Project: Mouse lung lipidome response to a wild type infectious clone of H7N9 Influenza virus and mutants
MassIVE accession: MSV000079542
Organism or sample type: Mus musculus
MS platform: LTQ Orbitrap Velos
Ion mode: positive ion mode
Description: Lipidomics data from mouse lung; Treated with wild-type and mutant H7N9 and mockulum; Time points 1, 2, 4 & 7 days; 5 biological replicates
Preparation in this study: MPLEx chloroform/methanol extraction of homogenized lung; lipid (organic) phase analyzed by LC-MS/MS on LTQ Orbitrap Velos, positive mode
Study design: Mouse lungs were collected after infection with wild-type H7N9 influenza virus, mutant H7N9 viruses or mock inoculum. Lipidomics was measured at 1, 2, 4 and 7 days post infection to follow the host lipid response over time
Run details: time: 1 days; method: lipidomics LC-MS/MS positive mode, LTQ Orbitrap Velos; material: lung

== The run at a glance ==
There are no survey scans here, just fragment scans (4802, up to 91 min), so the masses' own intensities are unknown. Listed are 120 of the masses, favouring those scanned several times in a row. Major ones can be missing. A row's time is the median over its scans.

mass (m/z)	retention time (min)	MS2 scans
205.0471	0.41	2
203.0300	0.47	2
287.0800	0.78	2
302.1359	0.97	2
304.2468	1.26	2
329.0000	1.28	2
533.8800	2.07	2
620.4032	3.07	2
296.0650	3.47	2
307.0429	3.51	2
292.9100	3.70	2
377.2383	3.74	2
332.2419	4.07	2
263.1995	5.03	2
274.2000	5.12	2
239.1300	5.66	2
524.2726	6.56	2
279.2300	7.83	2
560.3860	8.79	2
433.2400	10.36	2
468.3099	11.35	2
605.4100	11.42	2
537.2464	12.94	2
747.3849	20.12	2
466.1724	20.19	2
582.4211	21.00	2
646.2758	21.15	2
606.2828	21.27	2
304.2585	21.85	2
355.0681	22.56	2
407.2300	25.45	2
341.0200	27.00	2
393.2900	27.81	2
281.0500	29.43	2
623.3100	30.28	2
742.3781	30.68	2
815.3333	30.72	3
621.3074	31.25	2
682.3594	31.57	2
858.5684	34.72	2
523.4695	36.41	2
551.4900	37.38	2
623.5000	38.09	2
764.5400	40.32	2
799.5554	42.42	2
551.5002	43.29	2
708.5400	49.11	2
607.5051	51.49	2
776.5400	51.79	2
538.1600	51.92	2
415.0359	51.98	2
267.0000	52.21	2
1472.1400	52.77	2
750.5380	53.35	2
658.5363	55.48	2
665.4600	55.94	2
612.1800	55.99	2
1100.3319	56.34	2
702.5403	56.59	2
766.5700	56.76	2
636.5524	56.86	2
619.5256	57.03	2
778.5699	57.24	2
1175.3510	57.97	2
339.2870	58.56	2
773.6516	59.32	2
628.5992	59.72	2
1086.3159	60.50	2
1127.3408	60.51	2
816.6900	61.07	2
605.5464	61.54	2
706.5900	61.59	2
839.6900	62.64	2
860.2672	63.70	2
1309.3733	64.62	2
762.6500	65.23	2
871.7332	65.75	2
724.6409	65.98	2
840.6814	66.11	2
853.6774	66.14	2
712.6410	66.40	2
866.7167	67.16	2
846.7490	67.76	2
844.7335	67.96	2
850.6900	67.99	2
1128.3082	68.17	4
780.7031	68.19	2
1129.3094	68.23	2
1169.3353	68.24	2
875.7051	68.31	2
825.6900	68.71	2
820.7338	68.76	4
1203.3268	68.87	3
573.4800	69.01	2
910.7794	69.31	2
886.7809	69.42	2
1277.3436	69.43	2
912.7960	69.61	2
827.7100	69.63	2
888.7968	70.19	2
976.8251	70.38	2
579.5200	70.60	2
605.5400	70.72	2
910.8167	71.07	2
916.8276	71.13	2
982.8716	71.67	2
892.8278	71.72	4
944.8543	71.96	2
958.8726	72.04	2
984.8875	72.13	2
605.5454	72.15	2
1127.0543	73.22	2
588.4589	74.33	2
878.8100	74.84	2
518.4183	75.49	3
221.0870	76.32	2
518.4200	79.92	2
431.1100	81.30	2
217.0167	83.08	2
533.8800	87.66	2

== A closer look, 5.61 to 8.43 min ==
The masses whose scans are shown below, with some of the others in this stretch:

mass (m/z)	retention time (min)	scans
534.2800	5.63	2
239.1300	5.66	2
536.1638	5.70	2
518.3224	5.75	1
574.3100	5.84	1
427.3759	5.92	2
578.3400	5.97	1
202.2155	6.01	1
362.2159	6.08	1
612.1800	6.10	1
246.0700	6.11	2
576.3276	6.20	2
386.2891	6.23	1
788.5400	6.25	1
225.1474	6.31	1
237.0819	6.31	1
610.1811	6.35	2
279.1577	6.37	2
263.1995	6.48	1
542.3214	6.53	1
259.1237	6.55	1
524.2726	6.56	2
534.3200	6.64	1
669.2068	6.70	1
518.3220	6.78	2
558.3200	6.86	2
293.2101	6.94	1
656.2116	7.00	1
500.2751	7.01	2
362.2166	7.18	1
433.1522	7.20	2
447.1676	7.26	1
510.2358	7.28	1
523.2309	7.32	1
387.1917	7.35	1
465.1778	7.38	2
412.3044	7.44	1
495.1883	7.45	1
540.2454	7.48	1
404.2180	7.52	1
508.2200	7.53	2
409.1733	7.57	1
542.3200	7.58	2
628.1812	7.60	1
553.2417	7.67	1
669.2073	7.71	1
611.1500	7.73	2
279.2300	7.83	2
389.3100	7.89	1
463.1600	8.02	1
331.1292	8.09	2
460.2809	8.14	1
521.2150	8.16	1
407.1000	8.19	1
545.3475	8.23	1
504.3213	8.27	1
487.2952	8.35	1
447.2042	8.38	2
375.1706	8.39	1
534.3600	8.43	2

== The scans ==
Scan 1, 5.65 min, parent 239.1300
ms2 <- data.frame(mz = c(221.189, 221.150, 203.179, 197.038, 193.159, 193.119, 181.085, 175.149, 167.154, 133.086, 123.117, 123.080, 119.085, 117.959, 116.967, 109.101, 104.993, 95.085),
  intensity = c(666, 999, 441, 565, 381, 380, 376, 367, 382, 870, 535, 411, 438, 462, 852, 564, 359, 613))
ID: Small ions: 133.086 C6H13O3+, 123.117 C9H15+, 119.085 C9H11+, 109.101 C8H13+, 95.085 C7H11+.

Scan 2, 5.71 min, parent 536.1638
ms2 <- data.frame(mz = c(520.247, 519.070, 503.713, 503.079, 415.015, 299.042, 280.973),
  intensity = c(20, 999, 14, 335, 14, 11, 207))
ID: Reads as siloxane background ion. This scan alone may not settle the call.

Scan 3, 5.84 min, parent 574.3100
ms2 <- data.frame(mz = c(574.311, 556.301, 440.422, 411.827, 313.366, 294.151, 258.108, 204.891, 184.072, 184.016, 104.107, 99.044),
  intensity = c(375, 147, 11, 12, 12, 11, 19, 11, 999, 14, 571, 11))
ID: Ion C28H49NO9P+, likely [M+H]+ of C28H48NO9P; structure open.
Annotated peaks: 104.107 C5H14NO+; 184.072 C5H15NO4P+; 556.301 C28H47NO8P+ loss of H2O; 574.311 C28H49NO9P+ (precursor)

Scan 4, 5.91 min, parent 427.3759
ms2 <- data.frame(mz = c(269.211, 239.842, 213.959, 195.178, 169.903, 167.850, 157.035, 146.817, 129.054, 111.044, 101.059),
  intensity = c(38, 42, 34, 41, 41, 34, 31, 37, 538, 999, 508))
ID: Ion C26H51O4+, likely [M+H]+ of C26H50O4; structure open.
Chance of each structure for C26H50O4 [M+H]+: bis(8-methylnonyl) hexanedioate, CC(C)CCCCCCCOC(=O)CCCCC(=O)OCCCCCCCC(C)C (21%); didecyl hexanedioate, CCCCCCCCCCOC(=O)CCCCC(=O)OCCCCCCCCCC (8%); bis(5-methyl-2-propan-2-ylhexyl) hexanedioate, CC(C)CCC(COC(=O)CCCCC(=O)OCC(CCC(C)C)C(C)C)C(C)C (3%); something else (68%)
Annotated peaks: 101.059 C5H9O2+; 111.044 C6H7O2+; 129.054 C6H9O3+

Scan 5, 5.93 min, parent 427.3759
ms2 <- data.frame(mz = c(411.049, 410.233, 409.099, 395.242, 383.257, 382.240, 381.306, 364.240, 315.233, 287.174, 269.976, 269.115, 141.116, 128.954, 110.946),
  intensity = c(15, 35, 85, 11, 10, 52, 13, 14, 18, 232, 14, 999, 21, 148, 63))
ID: Composition C26H51O4+; not identified further. This scan alone may not settle the call. Much of the strong signal is not assigned to this ion.

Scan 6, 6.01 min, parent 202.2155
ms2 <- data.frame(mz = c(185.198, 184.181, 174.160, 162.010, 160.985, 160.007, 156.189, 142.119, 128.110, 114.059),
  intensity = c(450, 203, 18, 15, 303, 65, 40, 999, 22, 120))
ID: Ion formula probably C12H28NO+. This scan alone may not settle the call. Much of the strong signal is not assigned to this ion.

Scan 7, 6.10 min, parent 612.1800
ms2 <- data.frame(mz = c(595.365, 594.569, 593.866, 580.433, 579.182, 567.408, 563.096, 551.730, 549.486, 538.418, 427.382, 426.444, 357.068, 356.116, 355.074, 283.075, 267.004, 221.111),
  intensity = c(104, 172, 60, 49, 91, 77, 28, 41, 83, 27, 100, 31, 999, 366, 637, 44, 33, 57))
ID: Reads as siloxane background ion. This scan alone may not settle the call.

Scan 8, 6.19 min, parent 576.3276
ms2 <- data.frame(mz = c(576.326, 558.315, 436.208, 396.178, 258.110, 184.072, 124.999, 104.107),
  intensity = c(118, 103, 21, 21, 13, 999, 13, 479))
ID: Ion C28H51NO9P+, likely [M+H]+ of C28H50NO9P; structure open.
Annotated peaks: 104.107 C5H14NO+; 184.072 C5H15NO4P+; 558.315 C28H49NO8P+ loss of H2O; 576.326 C28H51NO9P+ (precursor)

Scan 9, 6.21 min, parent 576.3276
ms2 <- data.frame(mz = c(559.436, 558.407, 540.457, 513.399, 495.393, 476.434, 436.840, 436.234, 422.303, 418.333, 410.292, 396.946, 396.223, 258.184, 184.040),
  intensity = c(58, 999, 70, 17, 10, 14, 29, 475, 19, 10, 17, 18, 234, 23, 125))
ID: Composition C28H51NO9P+; not identified further. This scan alone may not settle the call. Much of the strong signal is not assigned to this ion.

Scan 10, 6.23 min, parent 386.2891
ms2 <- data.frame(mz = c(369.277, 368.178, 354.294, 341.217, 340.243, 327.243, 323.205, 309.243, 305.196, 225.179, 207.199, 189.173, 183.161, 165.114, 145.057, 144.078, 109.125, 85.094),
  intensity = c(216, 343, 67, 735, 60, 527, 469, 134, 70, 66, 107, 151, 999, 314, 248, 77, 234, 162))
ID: Ion formula probably C21H40NO5+. This scan alone may not settle the call.

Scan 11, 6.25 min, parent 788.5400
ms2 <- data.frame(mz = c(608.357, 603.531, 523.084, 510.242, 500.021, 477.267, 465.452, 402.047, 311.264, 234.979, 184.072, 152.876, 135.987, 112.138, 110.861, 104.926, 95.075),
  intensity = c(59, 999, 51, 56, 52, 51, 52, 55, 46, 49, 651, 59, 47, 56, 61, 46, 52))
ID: Fragments are those of a phosphatidylserine. Mass fits PS 36:2, C42H78NO10P, as [M+H]+.
Annotated peaks: 135.987 C2H2NO6+; 510.242 C22H41NO10P+; 603.531 C39H71O4+ loss of C3H8NO6P

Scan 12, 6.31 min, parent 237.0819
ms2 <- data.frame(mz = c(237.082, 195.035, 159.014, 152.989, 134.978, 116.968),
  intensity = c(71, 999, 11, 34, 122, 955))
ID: Reads as inorganic or metal-containing ion.

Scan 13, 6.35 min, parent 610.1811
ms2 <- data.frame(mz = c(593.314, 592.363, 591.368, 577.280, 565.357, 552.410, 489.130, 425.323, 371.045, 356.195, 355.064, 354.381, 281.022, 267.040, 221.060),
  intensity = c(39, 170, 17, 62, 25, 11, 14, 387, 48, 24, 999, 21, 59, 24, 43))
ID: Reads as siloxane background ion. This scan alone may not settle the call.

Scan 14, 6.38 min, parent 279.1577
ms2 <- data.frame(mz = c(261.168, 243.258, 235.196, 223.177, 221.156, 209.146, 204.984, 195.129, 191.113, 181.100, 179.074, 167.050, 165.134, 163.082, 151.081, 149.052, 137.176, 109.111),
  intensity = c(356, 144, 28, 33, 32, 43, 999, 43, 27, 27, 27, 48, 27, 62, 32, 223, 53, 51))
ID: Composition C16H23O4+; not identified further. This scan alone may not settle the call. Much of the strong signal is not assigned to this ion.

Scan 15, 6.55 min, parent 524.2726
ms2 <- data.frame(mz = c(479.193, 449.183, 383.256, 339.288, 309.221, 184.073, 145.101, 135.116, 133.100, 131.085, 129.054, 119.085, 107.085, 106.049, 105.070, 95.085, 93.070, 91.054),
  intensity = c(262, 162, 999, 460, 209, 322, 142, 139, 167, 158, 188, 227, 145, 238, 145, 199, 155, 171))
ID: Ranked ion formulas (unconfirmed): C27H43NO7P+, score 0.18. Mass differences fit C2H8NO4P to 383.256. Small ions: 145.101 C11H13+, 135.116 C10H15+, 133.100 C10H13+, 131.085 C10H11+, 129.054 C6H9O3+, 119.085 C9H11+, 107.085 C8H11+, 106.049 C3H8NO3+, 105.070 C8H9+, 95.085 C7H11+, 93.070 C7H9+, 91.054 C7H7+.

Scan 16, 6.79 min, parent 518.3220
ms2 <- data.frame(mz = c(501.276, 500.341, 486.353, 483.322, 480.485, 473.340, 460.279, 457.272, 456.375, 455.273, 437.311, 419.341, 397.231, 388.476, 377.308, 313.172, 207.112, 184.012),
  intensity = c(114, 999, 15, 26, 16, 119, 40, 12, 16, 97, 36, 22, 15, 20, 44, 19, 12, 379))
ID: Composition C26H49NO7P+; not identified further. This scan alone may not settle the call. Much of the strong signal is not assigned to this ion.

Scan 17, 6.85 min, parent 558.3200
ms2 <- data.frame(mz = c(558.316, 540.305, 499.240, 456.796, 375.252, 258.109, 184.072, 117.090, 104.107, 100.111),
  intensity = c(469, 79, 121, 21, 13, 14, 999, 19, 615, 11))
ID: Ranked ion formulas (unconfirmed): C35H44NO5+, score 0.48. Small ions: 104.107 C5H14NO+.

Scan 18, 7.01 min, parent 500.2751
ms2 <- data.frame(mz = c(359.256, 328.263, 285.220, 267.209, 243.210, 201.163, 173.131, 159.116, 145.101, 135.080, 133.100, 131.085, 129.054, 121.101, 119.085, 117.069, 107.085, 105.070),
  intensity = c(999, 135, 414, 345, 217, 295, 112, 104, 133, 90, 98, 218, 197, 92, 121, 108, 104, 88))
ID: Ion C25H43NO7P+, likely [M+H]+ of C25H42NO7P; structure open. Likely class: Glycerophospholipids.
Annotated peaks: 105.070 C8H9+; 107.085 C8H11+; 117.069 C9H9+; 119.085 C9H11+; 121.101 C9H13+; 129.054 C6H9O3+; 131.085 C10H11+; 133.100 C10H13+; 135.080 C9H11O+; 145.101 C11H13+; 159.116 C12H15+; 173.131 C13H17+; 201.163 C15H21+; 243.210 C18H27+; 267.209 C20H27+; 285.220 C20H29O+; 328.263 C22H34NO+ loss of C3H9O6P; 359.256 C23H35O3+ loss of C2H8NO4P

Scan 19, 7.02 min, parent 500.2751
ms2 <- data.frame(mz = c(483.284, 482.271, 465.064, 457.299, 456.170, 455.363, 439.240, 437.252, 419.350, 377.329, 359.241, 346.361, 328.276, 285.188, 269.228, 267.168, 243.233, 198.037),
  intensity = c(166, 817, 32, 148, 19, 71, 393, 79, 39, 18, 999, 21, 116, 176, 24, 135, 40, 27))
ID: Composition C25H43NO7P+; not identified further. This scan alone may not settle the call.

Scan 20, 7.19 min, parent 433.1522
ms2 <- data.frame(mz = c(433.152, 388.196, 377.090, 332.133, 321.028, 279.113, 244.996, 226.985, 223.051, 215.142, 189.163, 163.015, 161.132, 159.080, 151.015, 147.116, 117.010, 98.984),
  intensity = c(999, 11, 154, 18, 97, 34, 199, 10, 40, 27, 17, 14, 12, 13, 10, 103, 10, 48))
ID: Mass differences fit C4H8 to 377.090. Small ions: 161.132 C12H17+, 147.116 C11H15+.

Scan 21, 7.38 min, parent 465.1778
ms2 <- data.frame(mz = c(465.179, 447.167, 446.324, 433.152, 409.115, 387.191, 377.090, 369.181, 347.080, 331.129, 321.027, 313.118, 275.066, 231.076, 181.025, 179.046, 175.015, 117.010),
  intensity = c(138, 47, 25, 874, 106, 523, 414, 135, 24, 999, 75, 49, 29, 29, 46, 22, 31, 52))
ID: Ranked ion formulas (unconfirmed): C20H35O8P2+, score 0.54. Top candidate: [M+H]+ of C20H34O8P2. Assuming C20H35O8P2+: fragment formulas: 447.167 C20H33O7P2+, 433.152 C19H31O7P2+, 409.115 C16H27O8P2+, 377.090 C15H23O7P2+, 369.181 C19H30O5P+, 321.027 C11H15O7P2+, 313.118 C15H22O5P+, 181.025 C5H10O5P+. Mass differences fit CH4O to 433.152, C4H8 to 409.115.

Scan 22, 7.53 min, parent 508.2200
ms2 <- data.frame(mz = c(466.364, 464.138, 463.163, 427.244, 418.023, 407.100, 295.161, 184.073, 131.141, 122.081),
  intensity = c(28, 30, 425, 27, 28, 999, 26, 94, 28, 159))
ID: Mass differences fit C2H7N to 463.163. Small ions: 122.081 C4H12NO3+.

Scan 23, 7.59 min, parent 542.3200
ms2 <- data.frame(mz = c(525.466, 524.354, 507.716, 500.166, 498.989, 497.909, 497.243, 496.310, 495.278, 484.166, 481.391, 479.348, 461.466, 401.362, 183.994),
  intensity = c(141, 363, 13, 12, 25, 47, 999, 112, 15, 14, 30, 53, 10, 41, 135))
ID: Composition C28H49NO7P+; not identified further. This scan alone may not settle the call. Much of the strong signal is not assigned to this ion.

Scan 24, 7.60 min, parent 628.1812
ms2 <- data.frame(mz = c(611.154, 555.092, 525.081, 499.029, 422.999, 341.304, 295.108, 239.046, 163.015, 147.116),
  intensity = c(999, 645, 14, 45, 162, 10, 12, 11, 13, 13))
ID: Ranked ion formulas (unconfirmed): C25H35NNaO16+, score 0.46; C20H39NO19P+, score 0.20. Mass differences fit NH3 to 611.154.

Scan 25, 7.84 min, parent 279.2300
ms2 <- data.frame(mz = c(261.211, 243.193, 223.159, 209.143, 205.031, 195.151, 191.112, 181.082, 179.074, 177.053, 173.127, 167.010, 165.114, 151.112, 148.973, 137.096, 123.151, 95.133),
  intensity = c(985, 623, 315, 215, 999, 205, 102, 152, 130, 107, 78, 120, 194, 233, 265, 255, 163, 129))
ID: Ion formula probably C18H31O2+. Much of the strong signal is not assigned to this ion.

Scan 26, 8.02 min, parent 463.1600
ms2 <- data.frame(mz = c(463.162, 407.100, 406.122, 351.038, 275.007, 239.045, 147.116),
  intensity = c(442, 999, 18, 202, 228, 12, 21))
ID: Ranked ion formulas (unconfirmed): C22H28N2O7P+, score 0.48; C27H24N2NaO4+, score 0.11. Mass differences fit C4H8 to 407.100.

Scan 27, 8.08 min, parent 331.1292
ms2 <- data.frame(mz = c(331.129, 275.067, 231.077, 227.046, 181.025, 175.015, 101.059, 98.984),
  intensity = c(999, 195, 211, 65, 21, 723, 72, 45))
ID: Ion formula probably C15H24O6P+.
Chance of each structure for C15H23O6P [M+H]+: CCCCOP(=O)(OCC1(CO)COC1)Oc1ccccc1 (in silico) (15%); something else (85%)
Annotated peaks: 98.984 H4O4P+; 101.059 C5H9O2+; 175.015 C6H8O4P+ loss of C9H16O2; 227.046 C10H12O4P+ loss of C5H12O2; 231.077 C10H16O4P+ loss of C5H8O2; 275.067 C11H16O6P+ loss of C4H8; 331.129 C15H24O6P+ (precursor)

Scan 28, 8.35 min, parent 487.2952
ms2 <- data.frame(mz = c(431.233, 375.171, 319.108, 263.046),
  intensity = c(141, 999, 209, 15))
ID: Ion C29H44O4P+, likely [M+H]+ of C29H43O4P; structure open.
Chance of each structure for C29H43O4P [M+H]+: CC(C)(C)c1cc2c(c(C(C)(C)C)c1)OP(=O)(O)Oc1c(cc(C(C)(C)C)cc1C(C)(C)C)C2 (45%); CC(C)(C)c1ccc2c(C(C)(C)C)c1Cc1c(C(C)(C)C)ccc(c1C(C)(C)C)OP(=O)(O)O2 (4%); COP1(=O)Oc2c(cc(C(C)(C)C)cc2C(C)(C)C)-c2cc(C(C)(C)C)cc(C(C)(C)C)c2O1 (4%); CC(C)(C)c1cc2c(c(C(C)(C)C)c1)Cc1c(cc(C(C)(C)C)cc1C(C)(C)C)OP(=O)(O)O2 (4%); something else (43%)
Annotated peaks: 319.108 C17H20O4P+ loss of C12H24; 375.171 C21H28O4P+ loss of C8H16; 431.233 C25H36O4P+ loss of C4H8

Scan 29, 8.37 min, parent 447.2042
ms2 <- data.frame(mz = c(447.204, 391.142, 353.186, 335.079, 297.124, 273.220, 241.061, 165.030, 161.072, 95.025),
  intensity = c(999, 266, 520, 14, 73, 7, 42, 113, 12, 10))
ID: Ranked ion formulas (unconfirmed): C21H37O6P2+, score 0.13. Mass differences fit C4H8 to 391.142.

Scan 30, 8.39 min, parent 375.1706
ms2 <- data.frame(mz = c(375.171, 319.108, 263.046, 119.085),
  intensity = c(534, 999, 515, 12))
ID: Ion formula probably C21H28O4P+.
Annotated peaks: 263.046 C13H12O4P+ loss of C8H16; 319.108 C17H20O4P+ loss of C4H8; 375.171 C21H28O4P+ (precursor)

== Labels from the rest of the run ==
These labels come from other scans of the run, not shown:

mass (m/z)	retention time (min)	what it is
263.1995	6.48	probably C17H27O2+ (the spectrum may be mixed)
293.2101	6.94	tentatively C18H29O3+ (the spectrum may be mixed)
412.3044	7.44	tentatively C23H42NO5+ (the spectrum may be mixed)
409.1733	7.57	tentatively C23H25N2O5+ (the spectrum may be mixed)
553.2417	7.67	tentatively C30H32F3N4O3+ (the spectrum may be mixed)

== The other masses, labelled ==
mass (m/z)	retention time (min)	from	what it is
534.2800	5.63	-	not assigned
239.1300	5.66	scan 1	not assigned
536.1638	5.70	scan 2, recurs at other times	probably a siloxane background ion (perhaps background, or a peak's tail)
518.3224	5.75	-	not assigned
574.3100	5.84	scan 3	probably C28H48NO9P [M+H]+
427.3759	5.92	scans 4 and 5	probably C26H50O4 [M+H]+
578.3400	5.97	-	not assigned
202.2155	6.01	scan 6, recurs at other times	tentatively C12H28NO+ (the spectrum may be mixed) (perhaps background, or a peak's tail)
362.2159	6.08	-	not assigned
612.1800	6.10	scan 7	probably a siloxane background ion
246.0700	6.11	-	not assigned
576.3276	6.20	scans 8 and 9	probably C28H50NO9P [M+H]+
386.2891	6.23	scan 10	tentatively C21H40NO5+
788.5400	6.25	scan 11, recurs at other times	PS 36:2, C42H78NO10P [M+H]+ (perhaps background, or a peak's tail)
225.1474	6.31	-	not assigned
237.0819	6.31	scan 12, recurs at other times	probably an inorganic or metal-containing ion (perhaps background, or a peak's tail)
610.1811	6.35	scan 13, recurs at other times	probably a siloxane background ion (perhaps background, or a peak's tail)
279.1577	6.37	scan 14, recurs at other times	probably C16H23O4+ (the spectrum may be mixed) (perhaps background, or a peak's tail)
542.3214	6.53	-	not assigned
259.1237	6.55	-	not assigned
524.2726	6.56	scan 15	not assigned
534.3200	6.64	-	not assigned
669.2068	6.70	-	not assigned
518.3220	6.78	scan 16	probably C26H49NO7P+ (the spectrum may be mixed)
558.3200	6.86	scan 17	not assigned
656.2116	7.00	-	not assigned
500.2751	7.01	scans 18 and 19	probably C25H42NO7P [M+H]+
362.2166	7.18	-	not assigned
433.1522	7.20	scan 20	not assigned
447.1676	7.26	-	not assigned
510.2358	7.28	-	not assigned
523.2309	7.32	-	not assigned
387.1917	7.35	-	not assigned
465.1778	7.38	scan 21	not assigned
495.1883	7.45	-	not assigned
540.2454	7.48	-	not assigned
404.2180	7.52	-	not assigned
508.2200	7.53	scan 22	not assigned
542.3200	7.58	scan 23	probably C28H49NO7P+ (the spectrum may be mixed)
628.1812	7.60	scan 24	not assigned
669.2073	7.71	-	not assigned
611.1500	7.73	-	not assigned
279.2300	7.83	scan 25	tentatively C18H31O2+ (the spectrum may be mixed)
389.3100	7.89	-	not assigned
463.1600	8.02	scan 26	not assigned
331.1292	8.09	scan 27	tentatively C15H24O6P+
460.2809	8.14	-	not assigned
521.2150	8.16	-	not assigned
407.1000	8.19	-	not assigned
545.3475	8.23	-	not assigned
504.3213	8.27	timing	probably [M+NH4]+ of the molecule that gives 487.2952 (C29H43O4P)
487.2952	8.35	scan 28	probably C29H43O4P [M+H]+
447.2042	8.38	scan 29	not assigned
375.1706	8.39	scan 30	tentatively C21H28O4P+
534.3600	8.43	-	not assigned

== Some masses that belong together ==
- At 8.35 min, 2 masses probably come from one molecule, C29H43O4P: 487.2952 [M+H]+ and 504.3213 [M+NH4]+.